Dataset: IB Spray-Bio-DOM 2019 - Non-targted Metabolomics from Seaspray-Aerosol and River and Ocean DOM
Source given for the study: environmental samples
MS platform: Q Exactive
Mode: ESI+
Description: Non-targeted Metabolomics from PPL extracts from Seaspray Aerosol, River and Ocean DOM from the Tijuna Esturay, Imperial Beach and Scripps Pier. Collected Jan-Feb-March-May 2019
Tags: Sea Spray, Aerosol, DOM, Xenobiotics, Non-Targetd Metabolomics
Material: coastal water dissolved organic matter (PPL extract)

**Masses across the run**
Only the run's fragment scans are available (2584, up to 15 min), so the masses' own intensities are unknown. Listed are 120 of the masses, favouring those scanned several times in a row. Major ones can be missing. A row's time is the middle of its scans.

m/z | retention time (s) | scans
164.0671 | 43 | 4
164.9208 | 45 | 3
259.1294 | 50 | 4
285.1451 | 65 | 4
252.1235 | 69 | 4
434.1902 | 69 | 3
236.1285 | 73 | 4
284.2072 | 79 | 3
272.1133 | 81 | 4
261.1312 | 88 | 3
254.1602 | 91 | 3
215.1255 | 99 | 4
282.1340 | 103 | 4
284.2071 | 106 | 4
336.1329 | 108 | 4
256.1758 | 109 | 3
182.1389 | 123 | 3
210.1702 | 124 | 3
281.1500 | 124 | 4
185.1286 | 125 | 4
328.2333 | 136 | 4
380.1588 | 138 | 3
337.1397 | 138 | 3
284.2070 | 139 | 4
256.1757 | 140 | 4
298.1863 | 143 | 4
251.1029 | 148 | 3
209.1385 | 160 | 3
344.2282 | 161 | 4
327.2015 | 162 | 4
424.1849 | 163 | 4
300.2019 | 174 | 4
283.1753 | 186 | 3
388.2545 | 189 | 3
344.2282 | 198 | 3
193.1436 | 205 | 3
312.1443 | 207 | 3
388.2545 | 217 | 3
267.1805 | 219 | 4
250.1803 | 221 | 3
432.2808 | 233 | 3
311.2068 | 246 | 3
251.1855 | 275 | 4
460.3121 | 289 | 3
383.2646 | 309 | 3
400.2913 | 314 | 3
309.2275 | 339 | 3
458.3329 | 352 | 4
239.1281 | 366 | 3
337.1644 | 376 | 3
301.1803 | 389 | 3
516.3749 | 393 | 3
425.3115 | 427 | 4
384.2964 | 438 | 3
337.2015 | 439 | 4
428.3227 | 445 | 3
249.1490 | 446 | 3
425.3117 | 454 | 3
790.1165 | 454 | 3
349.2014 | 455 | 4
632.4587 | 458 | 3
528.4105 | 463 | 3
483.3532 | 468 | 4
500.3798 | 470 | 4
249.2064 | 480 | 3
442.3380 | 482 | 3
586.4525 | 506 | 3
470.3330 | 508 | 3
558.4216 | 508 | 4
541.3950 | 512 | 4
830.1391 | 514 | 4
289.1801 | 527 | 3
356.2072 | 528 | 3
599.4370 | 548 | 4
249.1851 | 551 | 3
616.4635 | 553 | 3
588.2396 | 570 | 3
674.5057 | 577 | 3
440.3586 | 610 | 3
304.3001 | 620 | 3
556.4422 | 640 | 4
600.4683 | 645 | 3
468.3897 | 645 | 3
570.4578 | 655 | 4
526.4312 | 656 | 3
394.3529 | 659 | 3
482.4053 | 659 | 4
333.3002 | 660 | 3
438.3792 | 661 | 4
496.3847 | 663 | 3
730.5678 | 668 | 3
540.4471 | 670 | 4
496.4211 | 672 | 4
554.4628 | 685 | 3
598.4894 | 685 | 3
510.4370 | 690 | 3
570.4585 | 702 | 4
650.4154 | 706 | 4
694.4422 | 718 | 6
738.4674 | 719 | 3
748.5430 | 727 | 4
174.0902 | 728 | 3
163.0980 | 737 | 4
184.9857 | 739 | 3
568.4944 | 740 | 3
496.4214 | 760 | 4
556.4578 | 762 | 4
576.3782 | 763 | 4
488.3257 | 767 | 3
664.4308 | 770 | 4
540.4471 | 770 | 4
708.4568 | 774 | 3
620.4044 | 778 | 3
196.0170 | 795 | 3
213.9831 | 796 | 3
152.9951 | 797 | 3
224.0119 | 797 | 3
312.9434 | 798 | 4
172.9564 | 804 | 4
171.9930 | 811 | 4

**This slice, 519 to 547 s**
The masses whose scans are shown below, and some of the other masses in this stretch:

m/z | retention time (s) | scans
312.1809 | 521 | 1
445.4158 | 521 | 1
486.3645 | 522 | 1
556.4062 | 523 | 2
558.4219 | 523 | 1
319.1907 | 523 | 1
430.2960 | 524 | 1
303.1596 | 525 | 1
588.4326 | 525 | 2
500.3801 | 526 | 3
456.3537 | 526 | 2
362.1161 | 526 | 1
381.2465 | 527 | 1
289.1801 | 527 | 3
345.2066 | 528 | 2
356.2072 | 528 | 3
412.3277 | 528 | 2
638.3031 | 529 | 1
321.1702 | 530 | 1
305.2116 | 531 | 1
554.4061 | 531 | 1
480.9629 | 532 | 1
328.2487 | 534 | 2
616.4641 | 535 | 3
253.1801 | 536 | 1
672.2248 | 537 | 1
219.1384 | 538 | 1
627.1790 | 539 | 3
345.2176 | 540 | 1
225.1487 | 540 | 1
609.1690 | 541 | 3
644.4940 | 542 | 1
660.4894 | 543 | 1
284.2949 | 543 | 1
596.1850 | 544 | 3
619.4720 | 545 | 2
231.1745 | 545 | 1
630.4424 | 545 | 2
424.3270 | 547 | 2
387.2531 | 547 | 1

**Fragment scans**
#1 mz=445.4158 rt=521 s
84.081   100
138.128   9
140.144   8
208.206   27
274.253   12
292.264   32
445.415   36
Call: Likely formula C29H52N2O ([M+H]+, ion C29H53N2O+). Estimated probability 0.76.
Assigned peaks:
- 84.081 = C5H10N+
- 138.128 = C9H16N+
- 140.144 = C9H18N+
- 208.206 = C14H26N+
- 274.253 = C19H32N+
- 292.264 = C19H34NO+
- 445.415 = precursor

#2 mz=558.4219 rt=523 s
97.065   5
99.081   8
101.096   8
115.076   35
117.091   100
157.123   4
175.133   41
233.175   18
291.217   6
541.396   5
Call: Tentatively PPG (9), CC(O)COC(C)COC(C)COC(C)COC(C)COC(C)COC(C)COC(C)COC(C)CO (C27H56O10, [M+NH4]+). Estimated probability 0.67. Class: Organooxygen compounds.
Chance of each structure for C27H56O10 [M+NH4]+:
- PPG (9), CC(O)COC(C)COC(C)COC(C)COC(C)COC(C)COC(C)COC(C)COC(C)CO: 0.67
- not listed: 0.33
Assigned peaks:
- 97.065 = C6H9O+
- 99.081 = C6H11O+
- 101.096 = C6H13O+
- 115.076 = C6H11O2+
- 117.091 = C6H13O2+
- 157.123 = C9H17O2+
- 175.133 = C9H19O3+
- 233.175 = C12H25O4+
- 291.217 = C15H31O5+
- 541.396 = C27H57O10+

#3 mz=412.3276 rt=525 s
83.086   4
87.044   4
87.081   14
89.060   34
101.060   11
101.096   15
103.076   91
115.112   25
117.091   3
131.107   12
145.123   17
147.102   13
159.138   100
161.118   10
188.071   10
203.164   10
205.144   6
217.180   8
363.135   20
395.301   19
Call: Likely formula C20H42O7 ([M+NH4]+, ion C20H46NO7+). Estimated probability 0.88. Class: Organooxygen compounds.
Assigned peaks:
- 83.086 = C6H11+
- 87.081 = C5H11O+
- 89.060 = C4H9O2+
- 101.060 = C5H9O2+
- 101.096 = C6H13O+
- 103.076 = C5H11O2+
- 115.112 = C7H15O+
- 131.107 = C7H15O2+
- 145.123 = C8H17O2+
- 147.102 = C7H15O3+
- 159.138 = C9H19O2+
- 161.118 = C8H17O3+
- 203.164 = C11H23O3+
- 205.144 = C10H21O4+
- 217.180 = C12H25O3+
- 395.301 = C20H43O7+

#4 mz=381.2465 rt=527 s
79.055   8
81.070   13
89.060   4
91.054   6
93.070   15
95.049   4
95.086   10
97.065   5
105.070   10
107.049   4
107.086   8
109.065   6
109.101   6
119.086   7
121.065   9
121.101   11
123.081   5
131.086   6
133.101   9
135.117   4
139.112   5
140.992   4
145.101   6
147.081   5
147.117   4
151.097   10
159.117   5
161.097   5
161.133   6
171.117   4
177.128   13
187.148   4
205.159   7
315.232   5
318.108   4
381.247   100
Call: Fragments with one fitting formula: 171.117 C13H15+, 161.133 C12H17+, 159.117 C12H15+, 151.097 C6H15O4+, 147.117 C11H15+, 145.101 C11H13+, 139.112 C9H15O+, 135.117 C10H15+, 133.101 C10H13+, 131.086 C10H11+, 123.081 C8H11O+, 121.101 C9H13+, 121.065 C8H9O+, 119.086 C9H11+, 109.101 C8H13+, 109.065 C7H9O+, 107.086 C8H11+, 107.049 C7H7O+, 105.070 C8H9+, 97.065 C6H9O+, 95.086 C7H11+, 95.049 C6H7O+, 93.070 C7H9+, 91.054 C7H7+, 89.060 C4H9O2+, 81.070 C6H9+, 79.055 C6H7+. Possible markers: 91.054 (benzyl or tropylium), 89.060 (polyethylene glycol unit). Candidate ion formulas, none certain: C22H37O3S+, score 0.27.

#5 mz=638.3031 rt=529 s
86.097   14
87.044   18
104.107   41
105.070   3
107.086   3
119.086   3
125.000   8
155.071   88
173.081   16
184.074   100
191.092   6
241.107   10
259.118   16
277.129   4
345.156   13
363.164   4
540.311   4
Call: Fragments with one fitting formula: 173.081 C8H13O4+, 155.071 C8H11O3+, 104.107 C5H14NO+, 87.044 C4H7O2+, 86.097 C5H12N+. Possible markers: 104.107 (choline).

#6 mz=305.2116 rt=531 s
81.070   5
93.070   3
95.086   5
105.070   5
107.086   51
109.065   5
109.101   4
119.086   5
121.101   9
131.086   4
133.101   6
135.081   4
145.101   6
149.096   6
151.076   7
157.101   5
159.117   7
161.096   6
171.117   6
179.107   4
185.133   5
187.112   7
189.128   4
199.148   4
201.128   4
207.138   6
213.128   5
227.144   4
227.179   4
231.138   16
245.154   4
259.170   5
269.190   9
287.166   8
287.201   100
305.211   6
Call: Likely formula C19H28O3 ([M+H]+, ion C19H29O3+). Estimated probability 0.90.
Assigned peaks:
- 81.070 = C6H9+
- 95.086 = C7H11+
- 105.070 = C8H9+
- 107.086 = C8H11+
- 109.065 = C7H9O+
- 119.086 = C9H11+
- 121.101 = C9H13+
- 131.086 = C10H11+
- 133.101 = C10H13+
- 135.081 = C9H11O+
- 145.101 = C11H13+
- 149.096 = C10H13O+
- 151.076 = C9H11O2+
- 157.101 = C12H13+
- 159.117 = C12H15+
- 161.096 = C11H13O+
- 171.117 = C13H15+
- 179.107 = C11H15O2+
- 185.133 = C14H17+
- 187.112 = C13H15O+
- 189.128 = C13H17O+
- 207.138 = C13H19O2+
- 227.144 = C16H19O+
- 231.138 = C15H19O2+
- 245.154 = C16H21O2+
- 259.170 = C17H23O2+
- 269.190 = C19H25O+
- 287.201 = C19H27O2+
- 305.211 = precursor

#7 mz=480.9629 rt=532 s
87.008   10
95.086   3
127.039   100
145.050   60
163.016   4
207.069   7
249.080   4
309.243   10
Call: Fragments with one fitting formula: 145.050 C6H9O4+, 127.039 C6H7O3+, 87.008 C3H3O3+.

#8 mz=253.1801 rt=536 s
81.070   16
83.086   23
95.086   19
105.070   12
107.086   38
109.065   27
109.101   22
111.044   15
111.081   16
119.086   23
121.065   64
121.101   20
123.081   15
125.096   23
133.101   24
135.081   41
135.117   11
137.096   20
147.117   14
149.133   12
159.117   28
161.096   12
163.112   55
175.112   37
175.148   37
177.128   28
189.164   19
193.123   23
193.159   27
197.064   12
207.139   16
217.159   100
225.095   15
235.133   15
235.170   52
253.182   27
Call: Level 3: related to the [M+H-H2O]+ ion of 5-hydroxyculmorin, CC1(C)C(O)CCC2(C)C3C(O)CC2(C)C(O)C31, with +O (+15.9949 Da). Ion formula C15H25O3+. The link is tentative.
Assigned peaks:
- 81.070 = C6H9+
- 83.086 = C6H11+
- 95.086 = C7H11+
- 105.070 = C8H9+
- 107.086 = C8H11+
- 109.065 = C7H9O+
- 109.101 = C8H13+
- 111.044 = C6H7O2+
- 111.081 = C7H11O+
- 119.086 = C9H11+
- 121.065 = C8H9O+
- 121.101 = C9H13+
- 123.081 = C8H11O+
- 125.096 = C8H13O+
- 133.101 = C10H13+
- 135.081 = C9H11O+
- 135.117 = C10H15+
- 137.096 = C9H13O+
- 147.117 = C11H15+
- 149.133 = C11H17+
- 159.117 = C12H15+
- 163.112 = C11H15O+
- 175.112 = C12H15O+
- 175.148 = C13H19+
- 177.128 = C12H17O+
- 193.159 = C13H21O+
- 217.159 = C15H21O+
- 235.170 = C15H23O2+
- 253.182 = precursor

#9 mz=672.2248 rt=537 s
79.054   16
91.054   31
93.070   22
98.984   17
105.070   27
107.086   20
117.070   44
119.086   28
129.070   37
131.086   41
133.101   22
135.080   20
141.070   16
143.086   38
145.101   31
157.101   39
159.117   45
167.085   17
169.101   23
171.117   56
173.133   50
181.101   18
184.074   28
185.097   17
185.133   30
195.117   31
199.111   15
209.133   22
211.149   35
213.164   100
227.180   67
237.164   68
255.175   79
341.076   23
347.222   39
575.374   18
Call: Fragments with one fitting formula: 173.133 C13H17+, 171.117 C13H15+, 169.101 C13H13+, 159.117 C12H15+, 157.101 C12H13+, 145.101 C11H13+, 143.086 C11H11+, 141.070 C11H9+, 135.080 C9H11O+, 133.101 C10H13+, 131.086 C10H11+, 129.070 C10H9+, 119.086 C9H11+, 117.070 C9H9+, 107.086 C8H11+, 105.070 C8H9+, 93.070 C7H9+, 91.054 C7H7+, 79.054 C6H7+. Possible markers: 91.054 (benzyl or tropylium). Candidate ion formulas, none certain: C28H38N3O16+, score 0.12.

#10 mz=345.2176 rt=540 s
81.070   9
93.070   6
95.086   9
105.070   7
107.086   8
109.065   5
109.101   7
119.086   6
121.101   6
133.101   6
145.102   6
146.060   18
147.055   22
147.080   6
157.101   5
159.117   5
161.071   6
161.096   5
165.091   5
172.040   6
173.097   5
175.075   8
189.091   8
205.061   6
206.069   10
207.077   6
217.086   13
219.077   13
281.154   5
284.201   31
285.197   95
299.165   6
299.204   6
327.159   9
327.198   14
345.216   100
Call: Best ion formula, uncertain: C20H29N2O3+. Estimated probability 0.59.
Assigned peaks:
- 81.070 = C6H9+
- 93.070 = C7H9+
- 95.086 = C7H11+
- 105.070 = C8H9+
- 107.086 = C8H11+
- 109.065 = C7H9O+
- 109.101 = C8H13+
- 119.086 = C9H11+
- 121.101 = C9H13+
- 133.101 = C10H13+
- 145.102 = C11H13+
- 146.060 = C9H8NO+
- 147.055 = C8H7N2O+
- 147.080 = C10H11O+
- 157.101 = C12H13+
- 159.117 = C12H15+
- 161.071 = C9H9N2O+
- 161.096 = C11H13O+
- 165.091 = C10H13O2+
- 172.040 = C10H6NO2+
- 173.097 = C12H13O+
- 175.075 = C11H11O2+
- 189.091 = C12H13O2+
- 205.061 = C10H9N2O3+
- 206.069 = C10H10N2O3+•
- 207.077 = C10H11N2O3+
- 217.086 = C13H13O3+
- 219.077 = C11H11N2O3+
- 281.154 = C19H21O2+
- 284.201 = C19H26NO+
- 285.197 = C18H25N2O+
- 299.165 = C19H23O3+
- 345.216 = precursor

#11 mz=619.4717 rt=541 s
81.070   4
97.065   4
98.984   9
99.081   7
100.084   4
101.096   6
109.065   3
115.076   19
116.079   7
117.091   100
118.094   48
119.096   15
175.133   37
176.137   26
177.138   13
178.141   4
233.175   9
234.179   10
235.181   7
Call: Fragments with one fitting formula: 117.091 C6H13O2+, 115.076 C6H11O2+, 101.096 C6H13O+, 99.081 C6H11O+.

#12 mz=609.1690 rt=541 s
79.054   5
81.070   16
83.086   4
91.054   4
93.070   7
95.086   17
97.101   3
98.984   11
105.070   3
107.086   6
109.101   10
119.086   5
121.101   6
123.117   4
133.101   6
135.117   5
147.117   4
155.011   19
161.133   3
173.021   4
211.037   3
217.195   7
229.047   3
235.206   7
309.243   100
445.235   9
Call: Fragments with one fitting formula: 135.117 C10H15+, 133.101 C10H13+, 121.101 C9H13+, 109.101 C8H13+, 107.086 C8H11+, 95.086 C7H11+, 93.070 C7H9+, 81.070 C6H9+, 79.054 C6H7+.

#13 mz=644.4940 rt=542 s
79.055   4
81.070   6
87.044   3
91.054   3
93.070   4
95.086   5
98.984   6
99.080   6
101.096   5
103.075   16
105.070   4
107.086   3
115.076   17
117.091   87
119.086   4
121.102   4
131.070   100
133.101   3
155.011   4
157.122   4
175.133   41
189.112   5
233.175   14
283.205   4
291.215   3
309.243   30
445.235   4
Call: Likely formula C32H66O11 ([M+NH4]+, ion C32H70NO11+). Estimated probability 0.73.
Chance of each structure for C32H66O11 [M+NH4]+:
- CCOC(C)COC(C)COC(C)COC(C)COC(C)COC(C)COC(C)COC(C)COC(C)COC(C)CO: 0.23
- CCOCC(C)OCC(C)OCC(C)OCC(C)OCC(C)OCC(C)OCC(C)OCC(C)OCC(C)OCC(C)O (in silico): 0.05
- not listed: 0.72
Assigned peaks:
- 81.070 = C6H9+
- 93.070 = C7H9+
- 95.086 = C7H11+
- 99.080 = C6H11O+
- 101.096 = C6H13O+
- 103.075 = C5H11O2+
- 115.076 = C6H11O2+
- 117.091 = C6H13O2+
- 131.070 = C6H11O3+
- 175.133 = C9H19O3+
- 189.112 = C9H17O4+
- 233.175 = C12H25O4+
- 309.243 = C19H33O3+

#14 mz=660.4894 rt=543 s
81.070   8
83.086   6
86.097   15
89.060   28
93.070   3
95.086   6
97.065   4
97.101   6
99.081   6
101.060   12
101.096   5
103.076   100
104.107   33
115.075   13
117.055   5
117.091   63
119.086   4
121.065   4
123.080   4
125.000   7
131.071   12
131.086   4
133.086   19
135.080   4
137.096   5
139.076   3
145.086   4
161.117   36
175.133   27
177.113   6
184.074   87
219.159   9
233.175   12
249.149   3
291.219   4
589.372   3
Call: Fragments with one fitting formula: 161.117 C8H17O3+, 133.086 C6H13O3+, 131.071 C6H11O3+, 117.091 C6H13O2+, 117.055 C5H9O3+, 115.075 C6H11O2+, 104.107 C5H14NO+, 103.076 C5H11O2+, 101.060 C5H9O2+, 99.081 C6H11O+, 97.101 C7H13+, 95.086 C7H11+, 89.060 C4H9O2+, 86.097 C5H12N+, 83.086 C6H11+, 81.070 C6H9+. Possible markers: 133.086 (polyethylene glycol unit), 104.107 (choline), 89.060 (polyethylene glycol unit).

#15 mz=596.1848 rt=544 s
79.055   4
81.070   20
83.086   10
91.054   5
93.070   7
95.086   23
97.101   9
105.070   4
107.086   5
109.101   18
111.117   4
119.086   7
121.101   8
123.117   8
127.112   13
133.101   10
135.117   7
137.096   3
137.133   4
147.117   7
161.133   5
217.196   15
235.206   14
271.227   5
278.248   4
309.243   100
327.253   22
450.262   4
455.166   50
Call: Precursor loses C2H8NO4P to 455.166. Fragments with one fitting formula: 161.133 C12H17+, 147.117 C11H15+, 135.117 C10H15+, 133.101 C10H13+, 127.112 C8H15O+, 123.117 C9H15+, 121.101 C9H13+, 119.086 C9H11+, 109.101 C8H13+, 107.086 C8H11+, 97.101 C7H13+, 95.086 C7H11+, 93.070 C7H9+, 83.086 C6H11+, 81.070 C6H9+.

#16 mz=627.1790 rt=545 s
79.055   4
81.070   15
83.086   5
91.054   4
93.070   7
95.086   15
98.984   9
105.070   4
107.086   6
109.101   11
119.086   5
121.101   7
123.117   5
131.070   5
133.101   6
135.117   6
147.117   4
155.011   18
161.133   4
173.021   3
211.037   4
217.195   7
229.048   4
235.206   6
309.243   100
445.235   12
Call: Fragments with one fitting formula: 135.117 C10H15+, 133.101 C10H13+, 121.101 C9H13+, 109.101 C8H13+, 107.086 C8H11+, 95.086 C7H11+, 93.070 C7H9+, 81.070 C6H9+.

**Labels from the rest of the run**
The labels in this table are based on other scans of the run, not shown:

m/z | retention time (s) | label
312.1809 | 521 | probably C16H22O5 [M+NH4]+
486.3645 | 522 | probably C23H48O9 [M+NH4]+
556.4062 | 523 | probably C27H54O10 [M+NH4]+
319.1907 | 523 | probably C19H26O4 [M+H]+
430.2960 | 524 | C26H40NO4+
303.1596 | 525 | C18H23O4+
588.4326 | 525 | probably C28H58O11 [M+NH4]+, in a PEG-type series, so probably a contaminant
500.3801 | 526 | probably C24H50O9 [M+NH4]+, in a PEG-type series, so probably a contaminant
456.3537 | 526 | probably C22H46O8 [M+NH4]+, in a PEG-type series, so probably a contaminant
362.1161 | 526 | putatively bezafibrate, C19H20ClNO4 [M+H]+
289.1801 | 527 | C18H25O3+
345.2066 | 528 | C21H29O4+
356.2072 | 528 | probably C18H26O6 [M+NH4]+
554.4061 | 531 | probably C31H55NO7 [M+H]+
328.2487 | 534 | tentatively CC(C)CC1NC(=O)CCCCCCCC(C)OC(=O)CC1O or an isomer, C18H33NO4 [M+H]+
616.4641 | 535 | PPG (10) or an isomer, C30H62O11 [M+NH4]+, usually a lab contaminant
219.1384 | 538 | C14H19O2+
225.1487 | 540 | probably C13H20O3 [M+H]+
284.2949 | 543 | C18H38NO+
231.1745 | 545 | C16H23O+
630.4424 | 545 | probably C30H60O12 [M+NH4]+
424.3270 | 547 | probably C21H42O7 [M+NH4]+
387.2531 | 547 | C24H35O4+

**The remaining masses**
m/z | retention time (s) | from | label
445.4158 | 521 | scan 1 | probably C29H52N2O [M+H]+
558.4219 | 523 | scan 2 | tentatively PPG (9), C27H56O10 [M+NH4]+, usually a lab contaminant
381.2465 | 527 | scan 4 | unlabelled
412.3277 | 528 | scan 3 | probably C20H42O7 [M+NH4]+, in a PEG-type series, so probably a contaminant
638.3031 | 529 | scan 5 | unlabelled
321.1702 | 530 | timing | probably [M+H-H2O]+ of the molecule that gives 356.2072 (C18H26O6)
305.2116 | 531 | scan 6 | probably C19H28O3 [M+H]+
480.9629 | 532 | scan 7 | unlabelled
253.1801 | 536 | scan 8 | C15H25O3+
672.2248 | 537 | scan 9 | unlabelled
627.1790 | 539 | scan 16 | unlabelled
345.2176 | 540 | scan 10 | tentatively C20H29N2O3+
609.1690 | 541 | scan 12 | unlabelled
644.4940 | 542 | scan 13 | probably C32H66O11 [M+NH4]+
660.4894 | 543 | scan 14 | unlabelled
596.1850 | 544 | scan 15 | unlabelled
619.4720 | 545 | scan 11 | unlabelled

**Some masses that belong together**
- At 528 s, 2 masses probably come from one molecule, C18H26O6: 356.2072 [M+NH4]+ and 321.1702 [M+H-H2O]+.